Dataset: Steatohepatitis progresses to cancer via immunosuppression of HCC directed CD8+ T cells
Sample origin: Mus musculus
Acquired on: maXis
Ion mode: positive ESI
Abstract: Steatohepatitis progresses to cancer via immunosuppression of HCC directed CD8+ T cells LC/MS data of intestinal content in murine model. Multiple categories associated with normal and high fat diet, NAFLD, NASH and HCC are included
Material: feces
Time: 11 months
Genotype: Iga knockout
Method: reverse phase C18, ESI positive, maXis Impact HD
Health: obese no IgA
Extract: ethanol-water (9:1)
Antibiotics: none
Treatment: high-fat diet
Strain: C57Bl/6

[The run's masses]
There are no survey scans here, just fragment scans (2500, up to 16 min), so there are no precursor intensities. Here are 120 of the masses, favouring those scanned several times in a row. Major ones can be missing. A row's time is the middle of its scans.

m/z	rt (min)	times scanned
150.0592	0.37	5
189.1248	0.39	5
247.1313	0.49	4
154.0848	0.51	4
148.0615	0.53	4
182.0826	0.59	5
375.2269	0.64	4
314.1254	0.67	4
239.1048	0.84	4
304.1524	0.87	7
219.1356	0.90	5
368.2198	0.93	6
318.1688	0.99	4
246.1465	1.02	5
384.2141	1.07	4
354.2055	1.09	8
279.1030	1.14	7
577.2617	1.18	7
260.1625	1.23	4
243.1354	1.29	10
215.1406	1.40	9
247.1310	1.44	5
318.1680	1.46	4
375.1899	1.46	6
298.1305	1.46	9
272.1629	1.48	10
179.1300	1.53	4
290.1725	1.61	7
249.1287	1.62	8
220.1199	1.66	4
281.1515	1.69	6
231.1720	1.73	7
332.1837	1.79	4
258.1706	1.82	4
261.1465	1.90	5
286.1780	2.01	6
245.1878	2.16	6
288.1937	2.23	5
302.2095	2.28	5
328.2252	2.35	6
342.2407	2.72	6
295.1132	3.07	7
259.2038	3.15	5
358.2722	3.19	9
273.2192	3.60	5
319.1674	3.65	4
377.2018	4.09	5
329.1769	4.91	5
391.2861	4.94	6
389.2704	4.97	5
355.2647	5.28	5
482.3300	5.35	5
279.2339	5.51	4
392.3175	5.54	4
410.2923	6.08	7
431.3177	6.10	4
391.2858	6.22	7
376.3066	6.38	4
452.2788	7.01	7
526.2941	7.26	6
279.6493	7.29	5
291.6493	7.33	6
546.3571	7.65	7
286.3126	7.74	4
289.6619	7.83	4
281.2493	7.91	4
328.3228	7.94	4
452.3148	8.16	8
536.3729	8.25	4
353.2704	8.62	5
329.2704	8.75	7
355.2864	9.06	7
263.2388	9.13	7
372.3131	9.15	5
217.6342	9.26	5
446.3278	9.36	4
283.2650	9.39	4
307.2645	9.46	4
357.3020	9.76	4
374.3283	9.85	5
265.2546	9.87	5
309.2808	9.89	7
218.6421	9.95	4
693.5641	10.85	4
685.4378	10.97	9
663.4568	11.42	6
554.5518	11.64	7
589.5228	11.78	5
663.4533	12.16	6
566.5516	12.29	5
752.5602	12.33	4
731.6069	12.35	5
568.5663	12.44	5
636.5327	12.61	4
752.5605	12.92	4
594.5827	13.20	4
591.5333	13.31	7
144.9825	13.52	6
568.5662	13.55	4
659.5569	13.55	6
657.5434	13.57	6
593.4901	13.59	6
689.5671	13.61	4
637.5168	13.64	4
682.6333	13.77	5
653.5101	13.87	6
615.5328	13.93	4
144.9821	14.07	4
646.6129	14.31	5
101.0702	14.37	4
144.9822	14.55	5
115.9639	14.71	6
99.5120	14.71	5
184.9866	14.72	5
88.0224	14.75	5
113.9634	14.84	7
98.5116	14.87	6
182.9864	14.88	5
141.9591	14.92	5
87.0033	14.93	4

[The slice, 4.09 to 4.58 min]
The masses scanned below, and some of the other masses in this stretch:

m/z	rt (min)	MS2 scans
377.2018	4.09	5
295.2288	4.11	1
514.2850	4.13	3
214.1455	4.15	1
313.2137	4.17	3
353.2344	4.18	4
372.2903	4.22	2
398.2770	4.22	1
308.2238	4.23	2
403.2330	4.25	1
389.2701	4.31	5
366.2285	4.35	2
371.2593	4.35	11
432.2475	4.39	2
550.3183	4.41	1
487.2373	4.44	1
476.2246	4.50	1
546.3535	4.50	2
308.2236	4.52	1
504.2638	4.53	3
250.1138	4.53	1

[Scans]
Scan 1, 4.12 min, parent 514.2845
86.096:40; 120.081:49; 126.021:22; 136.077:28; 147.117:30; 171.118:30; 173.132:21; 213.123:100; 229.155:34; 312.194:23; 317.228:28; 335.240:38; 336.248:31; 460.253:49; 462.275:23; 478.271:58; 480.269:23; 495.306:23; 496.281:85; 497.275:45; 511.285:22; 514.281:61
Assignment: Ion formula probably C26H44NO7S+.

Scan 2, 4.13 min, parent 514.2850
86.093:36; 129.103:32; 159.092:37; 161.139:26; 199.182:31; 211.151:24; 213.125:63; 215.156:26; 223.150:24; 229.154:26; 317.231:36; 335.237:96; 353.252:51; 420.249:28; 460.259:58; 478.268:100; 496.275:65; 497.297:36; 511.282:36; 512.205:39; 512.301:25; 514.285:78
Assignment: Composition C26H44NO7S+; not identified further. A better scan would help confirm this.

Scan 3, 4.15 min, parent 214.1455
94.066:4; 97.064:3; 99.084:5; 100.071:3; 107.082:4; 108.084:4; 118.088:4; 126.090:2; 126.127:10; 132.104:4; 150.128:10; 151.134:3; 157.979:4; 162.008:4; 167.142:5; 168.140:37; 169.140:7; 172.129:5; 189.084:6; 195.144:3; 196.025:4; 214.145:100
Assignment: Ion formula probably C11H20NO3+.

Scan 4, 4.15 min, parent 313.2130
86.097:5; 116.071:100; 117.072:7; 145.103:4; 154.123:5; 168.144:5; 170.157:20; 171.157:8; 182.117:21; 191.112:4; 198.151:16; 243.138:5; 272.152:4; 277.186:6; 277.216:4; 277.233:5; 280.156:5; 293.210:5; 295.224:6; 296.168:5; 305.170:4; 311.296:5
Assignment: C16H29N2O4+; most likely C16H28N2O4 as [M+H]+. No structure assigned. Estimated probability 0.80.
Annotated peaks: m/z 182.117 C10H16NO2+; m/z 154.123 C9H16NO+; m/z 116.071 C5H10NO2+; m/z 86.097 C5H12N+
Ranked candidates for C16H28N2O4 [M+H]+: CCC(C)C(=O)NC(C(=O)N1CCCC1C(=O)O)C(C)CC (in silico) (0.06); CCCCC(=O)NC(C(=O)N1CCCC1C(=O)O)C(C)CC (in silico) (0.03); CCC(C)C(=O)NC(CC(C)C)C(=O)N1CCCC1C(=O)O (in silico) (0.03); none of these (0.88)

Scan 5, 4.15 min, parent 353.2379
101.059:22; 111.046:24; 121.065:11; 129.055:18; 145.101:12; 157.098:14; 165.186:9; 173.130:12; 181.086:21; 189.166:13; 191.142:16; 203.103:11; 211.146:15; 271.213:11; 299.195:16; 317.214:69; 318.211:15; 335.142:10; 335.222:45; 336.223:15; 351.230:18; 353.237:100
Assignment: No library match. No formula scored well. Precursor loses 2 H2O to 317.214. By mass alone: 145.101 C11H13+.

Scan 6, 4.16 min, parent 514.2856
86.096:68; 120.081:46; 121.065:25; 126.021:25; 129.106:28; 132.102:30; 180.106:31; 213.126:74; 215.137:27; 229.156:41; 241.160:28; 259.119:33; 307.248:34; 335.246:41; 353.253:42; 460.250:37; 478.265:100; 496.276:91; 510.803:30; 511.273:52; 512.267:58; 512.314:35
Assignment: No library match. Tentative formulas, best first: C22H44NO12+ 0.66; C26H44NO7S+ 0.23. If right, neutral C22H43NO12, [M+H]+. Assuming C22H44NO12+: fragment formulas: 496.276 C22H42NO11+, 478.265 C22H40NO10+, 353.253 C17H37O7+, 307.248 C16H35O5+, 259.119 C12H19O6+, 241.160 C17H21O+, 229.156 C16H21O+, 213.126 C15H17O+, 132.102 C6H14NO2+, 121.065 C8H9O+, 120.081 C8H10N+, 86.096 C5H12N+. Precursor loses H2O to 496.276, 2 H2O to 478.265, 3 H2O to 460.250.

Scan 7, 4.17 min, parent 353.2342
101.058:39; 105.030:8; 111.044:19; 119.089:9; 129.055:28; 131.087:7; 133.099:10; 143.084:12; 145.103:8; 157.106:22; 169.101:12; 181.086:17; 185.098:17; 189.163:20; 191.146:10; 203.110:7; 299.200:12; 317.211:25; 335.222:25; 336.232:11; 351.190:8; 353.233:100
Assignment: C20H33O5+; most likely C20H32O5 as [M+H]+. No structure assigned. Estimated probability 0.71.
Annotated peaks: m/z 353.233 precursor; m/z 335.222 C20H31O4+ loss of H2O; m/z 317.211 C20H29O3+ loss of 2 H2O; m/z 299.200 C20H27O2+ loss of 3 H2O; m/z 189.163 C14H21+; m/z 185.098 C13H13O+; m/z 181.086 C10H13O3+; m/z 169.101 C13H13+; m/z 129.055 C6H9O3+; m/z 111.044 C6H7O2+; m/z 101.058 C5H9O2+
Ranked candidates: PGI2, CCCCCC(O)C=CC1C(O)CC2OC(=CCCCC(=O)O)CC21 as [M+H]+ (0.17); 6-keto-PGF1a, CCCCCC(O)C=CC1C(O)CC(O)C1CC(=O)CCCCC(=O)O as [M+H-H2O]+ (0.10); none of these (0.73)

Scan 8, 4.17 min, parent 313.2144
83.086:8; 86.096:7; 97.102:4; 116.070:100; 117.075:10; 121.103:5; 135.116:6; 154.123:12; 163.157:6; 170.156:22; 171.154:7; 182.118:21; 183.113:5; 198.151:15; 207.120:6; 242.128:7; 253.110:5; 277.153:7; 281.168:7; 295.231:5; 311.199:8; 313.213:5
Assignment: Ion formula probably C16H29N2O4+. Estimated probability 0.55.
Annotated peaks: m/z 313.213 precursor; m/z 183.113 C9H15N2O2+; m/z 182.118 C10H16NO2+; m/z 154.123 C9H16NO+; m/z 135.116 C10H15+; m/z 121.103 C9H13+; m/z 116.070 C5H10NO2+; m/z 97.102 C7H13+; m/z 86.096 C5H12N+; m/z 83.086 C6H11+

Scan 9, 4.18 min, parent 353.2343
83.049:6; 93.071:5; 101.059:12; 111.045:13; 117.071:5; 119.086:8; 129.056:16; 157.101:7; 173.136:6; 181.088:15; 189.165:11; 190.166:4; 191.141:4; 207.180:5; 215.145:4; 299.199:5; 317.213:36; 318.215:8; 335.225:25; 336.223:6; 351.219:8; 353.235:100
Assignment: C20H33O5+; most likely C20H32O5 as [M+H]+. No structure assigned. Estimated probability 0.75.
Annotated peaks: m/z 353.235 precursor; m/z 317.213 C20H29O3+ loss of 2 H2O; m/z 299.199 C20H27O2+ loss of 3 H2O; m/z 189.165 C14H21+; m/z 157.101 C12H13+; m/z 119.086 C9H11+; m/z 117.071 C9H9+; m/z 111.045 C6H7O2+; m/z 101.059 C5H9O2+; m/z 93.071 C7H9+; m/z 83.049 C5H7O+
Ranked candidates: PGI2, CCCCCC(O)C=CC1C(O)CC2OC(=CCCCC(=O)O)CC21 as [M+H]+ (0.17); 6-keto-PGF1a, CCCCCC(O)C=CC1C(O)CC(O)C1CC(=O)CCCCC(=O)O as [M+H-H2O]+ (0.10); none of these (0.73)

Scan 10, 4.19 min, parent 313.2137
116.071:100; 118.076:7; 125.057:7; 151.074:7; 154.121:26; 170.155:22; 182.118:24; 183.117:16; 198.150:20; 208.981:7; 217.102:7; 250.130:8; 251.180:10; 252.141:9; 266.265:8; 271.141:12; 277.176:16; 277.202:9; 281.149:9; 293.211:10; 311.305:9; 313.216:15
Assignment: Ion formula probably C16H29N2O4+. Estimated probability 0.59.
Annotated peaks: m/z 198.150 C11H20NO2+; m/z 183.117 C14H15+; m/z 182.118 C10H16NO2+; m/z 170.155 C10H20NO+; m/z 151.074 C9H11O2+; m/z 125.057 C2H9N2O4+; m/z 116.071 C5H10NO2+

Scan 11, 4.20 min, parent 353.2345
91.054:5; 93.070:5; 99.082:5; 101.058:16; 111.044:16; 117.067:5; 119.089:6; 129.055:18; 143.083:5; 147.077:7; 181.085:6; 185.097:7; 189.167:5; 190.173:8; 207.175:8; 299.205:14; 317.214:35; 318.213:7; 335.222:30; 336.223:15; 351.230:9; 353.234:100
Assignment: Composition C20H33O5+; not identified further. A better scan would help confirm this.

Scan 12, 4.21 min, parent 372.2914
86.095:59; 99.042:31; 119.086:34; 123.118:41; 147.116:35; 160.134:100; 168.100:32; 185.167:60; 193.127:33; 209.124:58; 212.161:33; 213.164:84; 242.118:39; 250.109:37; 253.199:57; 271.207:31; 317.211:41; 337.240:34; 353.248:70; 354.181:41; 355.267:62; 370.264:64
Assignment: Ion formula probably C24H38NO2+. The call may need more than this one scan.

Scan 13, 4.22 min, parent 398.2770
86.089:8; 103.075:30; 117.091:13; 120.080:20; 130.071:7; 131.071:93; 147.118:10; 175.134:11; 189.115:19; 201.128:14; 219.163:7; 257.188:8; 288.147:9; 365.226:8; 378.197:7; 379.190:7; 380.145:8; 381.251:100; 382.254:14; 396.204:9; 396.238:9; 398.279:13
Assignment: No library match. No formula scored well. Precursor loses NH3 to 381.251. By mass alone: 147.118 C11H15+.

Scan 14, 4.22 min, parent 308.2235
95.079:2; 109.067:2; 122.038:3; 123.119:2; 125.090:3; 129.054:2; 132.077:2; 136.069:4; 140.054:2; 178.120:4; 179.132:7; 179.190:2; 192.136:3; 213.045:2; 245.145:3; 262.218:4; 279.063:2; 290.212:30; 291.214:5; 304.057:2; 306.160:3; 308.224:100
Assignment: C18H30NO3+; most likely C18H29NO3 as [M+H]+. No structure assigned. Estimated probability 0.78.
Annotated peaks: m/z 308.224 precursor; m/z 290.212 C18H28NO2+ loss of H2O; m/z 262.218 C17H28NO+ loss of CH2O2; m/z 129.054 C6H9O3+
Ranked candidates for C18H29NO3 [M+H]+: O=C(O)CC1(CN2CC3(CCCCC3)CC2=O)CCCCC1 (0.41); none of these (0.59)

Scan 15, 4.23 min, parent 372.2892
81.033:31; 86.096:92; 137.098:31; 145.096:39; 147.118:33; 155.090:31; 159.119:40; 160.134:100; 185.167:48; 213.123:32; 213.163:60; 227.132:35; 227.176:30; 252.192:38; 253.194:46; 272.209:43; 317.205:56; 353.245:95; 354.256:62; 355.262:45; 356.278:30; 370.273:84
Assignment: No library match. Tentative formulas, best first: C24H38NO2+ 0.54. If right, neutral C24H37NO2, [M+H]+. Assuming C24H38NO2+: assigned product ions: 355.262 C24H35O2+, 253.194 C19H25+, 213.163 C16H21+, 160.134 C8H18NO2+, 147.118 C11H15+, 86.096 C5H12N+, 81.033 C5H5O+. Precursor loses NH3 to 355.262.

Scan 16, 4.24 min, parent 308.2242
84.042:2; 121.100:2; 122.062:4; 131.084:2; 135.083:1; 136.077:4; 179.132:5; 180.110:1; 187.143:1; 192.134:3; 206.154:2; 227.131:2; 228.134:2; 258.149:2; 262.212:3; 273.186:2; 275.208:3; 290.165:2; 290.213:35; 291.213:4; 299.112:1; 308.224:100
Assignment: C18H30NO3+; most likely C18H29NO3 as [M+H]+. No structure assigned. Estimated probability 0.76.
Annotated peaks: m/z 308.224 precursor; m/z 290.213 C18H28NO2+ loss of H2O; m/z 273.186 C18H25O2+ loss of H2O + NH3; m/z 206.154 C13H20NO+; m/z 136.077 C8H10NO+; m/z 131.084 C10H11+; m/z 121.100 C9H13+

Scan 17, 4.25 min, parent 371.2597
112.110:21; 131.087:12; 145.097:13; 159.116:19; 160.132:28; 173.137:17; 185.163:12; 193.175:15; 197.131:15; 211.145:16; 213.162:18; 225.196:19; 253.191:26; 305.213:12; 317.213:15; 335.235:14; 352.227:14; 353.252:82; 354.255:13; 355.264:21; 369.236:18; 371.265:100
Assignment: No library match. No formula scored well. Precursor loses 2 H2O to 335.235.

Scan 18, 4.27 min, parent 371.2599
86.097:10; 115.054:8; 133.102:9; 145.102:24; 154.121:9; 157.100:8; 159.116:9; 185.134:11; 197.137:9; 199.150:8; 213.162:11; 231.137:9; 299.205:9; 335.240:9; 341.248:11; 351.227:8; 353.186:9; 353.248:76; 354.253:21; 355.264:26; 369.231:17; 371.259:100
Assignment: Level 4: C24H35O3+.
Annotated peaks: m/z 371.259 precursor; m/z 353.248 C24H33O2+ loss of H2O; m/z 341.248 C23H33O2+ loss of CH2O; m/z 335.240 C24H31O+ loss of 2 H2O; m/z 231.137 C15H19O2+; m/z 199.150 C15H19+; m/z 185.134 C14H17+; m/z 159.116 C12H15+; m/z 157.100 C12H13+; m/z 145.102 C11H13+; m/z 133.102 C10H13+; m/z 115.054 C9H7+

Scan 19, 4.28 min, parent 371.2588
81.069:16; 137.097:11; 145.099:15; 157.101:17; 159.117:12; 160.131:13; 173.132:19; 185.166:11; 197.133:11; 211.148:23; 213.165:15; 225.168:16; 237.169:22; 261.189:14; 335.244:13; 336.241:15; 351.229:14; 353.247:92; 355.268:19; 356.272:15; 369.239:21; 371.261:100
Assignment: Composition C24H35O3+; not identified further.

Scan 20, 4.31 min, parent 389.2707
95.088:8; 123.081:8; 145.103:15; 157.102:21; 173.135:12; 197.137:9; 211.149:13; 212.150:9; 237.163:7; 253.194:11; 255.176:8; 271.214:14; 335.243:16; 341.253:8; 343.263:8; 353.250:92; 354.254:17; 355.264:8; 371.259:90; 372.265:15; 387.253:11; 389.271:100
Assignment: Composition C24H37O4+; not identified further. Estimated probability 1.00. Likely class: Steroids and steroid derivatives.
Annotated peaks: m/z 389.271 precursor; m/z 371.259 C24H35O3+ loss of H2O; m/z 353.250 C24H33O2+ loss of 2 H2O; m/z 343.263 C23H35O2+ loss of CH2O2; m/z 255.176 C18H23O+; m/z 253.194 C19H25+; m/z 211.149 C16H19+; m/z 157.102 C12H13+; m/z 123.081 C8H11O+

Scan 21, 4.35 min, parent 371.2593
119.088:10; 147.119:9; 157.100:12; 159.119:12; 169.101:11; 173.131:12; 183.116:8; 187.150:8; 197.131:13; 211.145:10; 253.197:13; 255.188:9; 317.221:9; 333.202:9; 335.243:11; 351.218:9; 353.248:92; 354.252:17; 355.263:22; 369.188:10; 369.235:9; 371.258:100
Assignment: Composition C24H35O3+; not identified further. Estimated probability 0.98.
Annotated peaks: m/z 371.258 precursor; m/z 353.248 C24H33O2+ loss of H2O; m/z 253.197 C19H25+; m/z 197.131 C15H17+; m/z 187.150 C14H19+; m/z 183.116 C14H15+; m/z 173.131 C13H17+; m/z 169.101 C13H13+; m/z 157.100 C12H13+

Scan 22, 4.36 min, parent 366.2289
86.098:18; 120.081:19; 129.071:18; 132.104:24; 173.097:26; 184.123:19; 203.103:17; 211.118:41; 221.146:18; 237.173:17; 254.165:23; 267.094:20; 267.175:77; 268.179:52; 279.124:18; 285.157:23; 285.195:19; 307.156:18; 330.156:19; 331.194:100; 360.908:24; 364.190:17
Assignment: Ion formula probably C20H32NO5+. A better scan would help confirm this.

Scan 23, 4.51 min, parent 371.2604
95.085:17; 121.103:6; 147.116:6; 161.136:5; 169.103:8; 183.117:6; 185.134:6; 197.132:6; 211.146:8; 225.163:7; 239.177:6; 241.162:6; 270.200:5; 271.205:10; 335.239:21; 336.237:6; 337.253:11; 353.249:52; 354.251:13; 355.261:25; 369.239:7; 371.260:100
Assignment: Composition C24H35O3+; not identified further. Estimated probability 1.00.
Annotated peaks: m/z 371.260 precursor; m/z 353.249 C24H33O2+ loss of H2O; m/z 335.239 C24H31O+ loss of 2 H2O; m/z 271.205 C19H27O+; m/z 239.177 C18H23+; m/z 225.163 C17H21+; m/z 197.132 C15H17+; m/z 185.134 C14H17+; m/z 183.117 C14H15+; m/z 147.116 C11H15+; m/z 95.085 C7H11+

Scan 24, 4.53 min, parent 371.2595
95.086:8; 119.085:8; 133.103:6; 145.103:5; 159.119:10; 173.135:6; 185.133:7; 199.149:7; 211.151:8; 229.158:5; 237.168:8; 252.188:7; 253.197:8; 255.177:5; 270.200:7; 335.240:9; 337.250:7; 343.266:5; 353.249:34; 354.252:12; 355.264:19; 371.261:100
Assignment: Composition C24H35O3+; not identified further. Estimated probability 1.00.
Annotated peaks: m/z 371.261 precursor; m/z 353.249 C24H33O2+ loss of H2O; m/z 343.266 C23H35O2+ loss of CO; m/z 253.197 C19H25+; m/z 229.158 C16H21O+; m/z 199.149 C15H19+; m/z 185.133 C14H17+; m/z 119.085 C9H11+; m/z 95.086 C7H11+

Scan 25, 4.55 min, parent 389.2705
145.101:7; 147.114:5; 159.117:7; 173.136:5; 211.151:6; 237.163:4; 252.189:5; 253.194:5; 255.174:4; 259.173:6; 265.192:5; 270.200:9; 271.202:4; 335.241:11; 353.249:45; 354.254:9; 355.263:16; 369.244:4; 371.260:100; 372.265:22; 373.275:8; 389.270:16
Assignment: Composition C24H37O4+; not identified further. Estimated probability 1.00.
Annotated peaks: m/z 389.270 precursor; m/z 371.260 C24H35O3+ loss of H2O; m/z 353.249 C24H33O2+ loss of 2 H2O; m/z 255.174 C18H23O+; m/z 253.194 C19H25+; m/z 159.117 C12H15+; m/z 145.101 C11H13+

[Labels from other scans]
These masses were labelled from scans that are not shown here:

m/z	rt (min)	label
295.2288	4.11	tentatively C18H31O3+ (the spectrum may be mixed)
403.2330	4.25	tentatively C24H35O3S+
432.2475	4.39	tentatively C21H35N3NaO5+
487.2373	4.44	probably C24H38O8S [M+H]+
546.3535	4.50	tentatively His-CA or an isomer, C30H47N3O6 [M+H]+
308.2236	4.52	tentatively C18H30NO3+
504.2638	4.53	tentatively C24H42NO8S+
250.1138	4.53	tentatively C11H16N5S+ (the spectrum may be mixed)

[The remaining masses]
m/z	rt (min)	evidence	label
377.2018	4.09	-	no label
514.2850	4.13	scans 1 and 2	tentatively C26H44NO7S+
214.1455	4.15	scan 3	tentatively C11H20NO3+
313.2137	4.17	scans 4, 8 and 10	probably C16H28N2O4 [M+H]+
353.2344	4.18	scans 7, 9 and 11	probably C20H32O5 [M+H]+
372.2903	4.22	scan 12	tentatively C24H38NO2+
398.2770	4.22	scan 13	no label
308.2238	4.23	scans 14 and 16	probably C18H29NO3 [M+H]+
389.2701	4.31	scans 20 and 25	C24H37O4+
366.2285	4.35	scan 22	tentatively C20H32NO5+
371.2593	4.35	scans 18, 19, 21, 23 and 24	C24H35O3+
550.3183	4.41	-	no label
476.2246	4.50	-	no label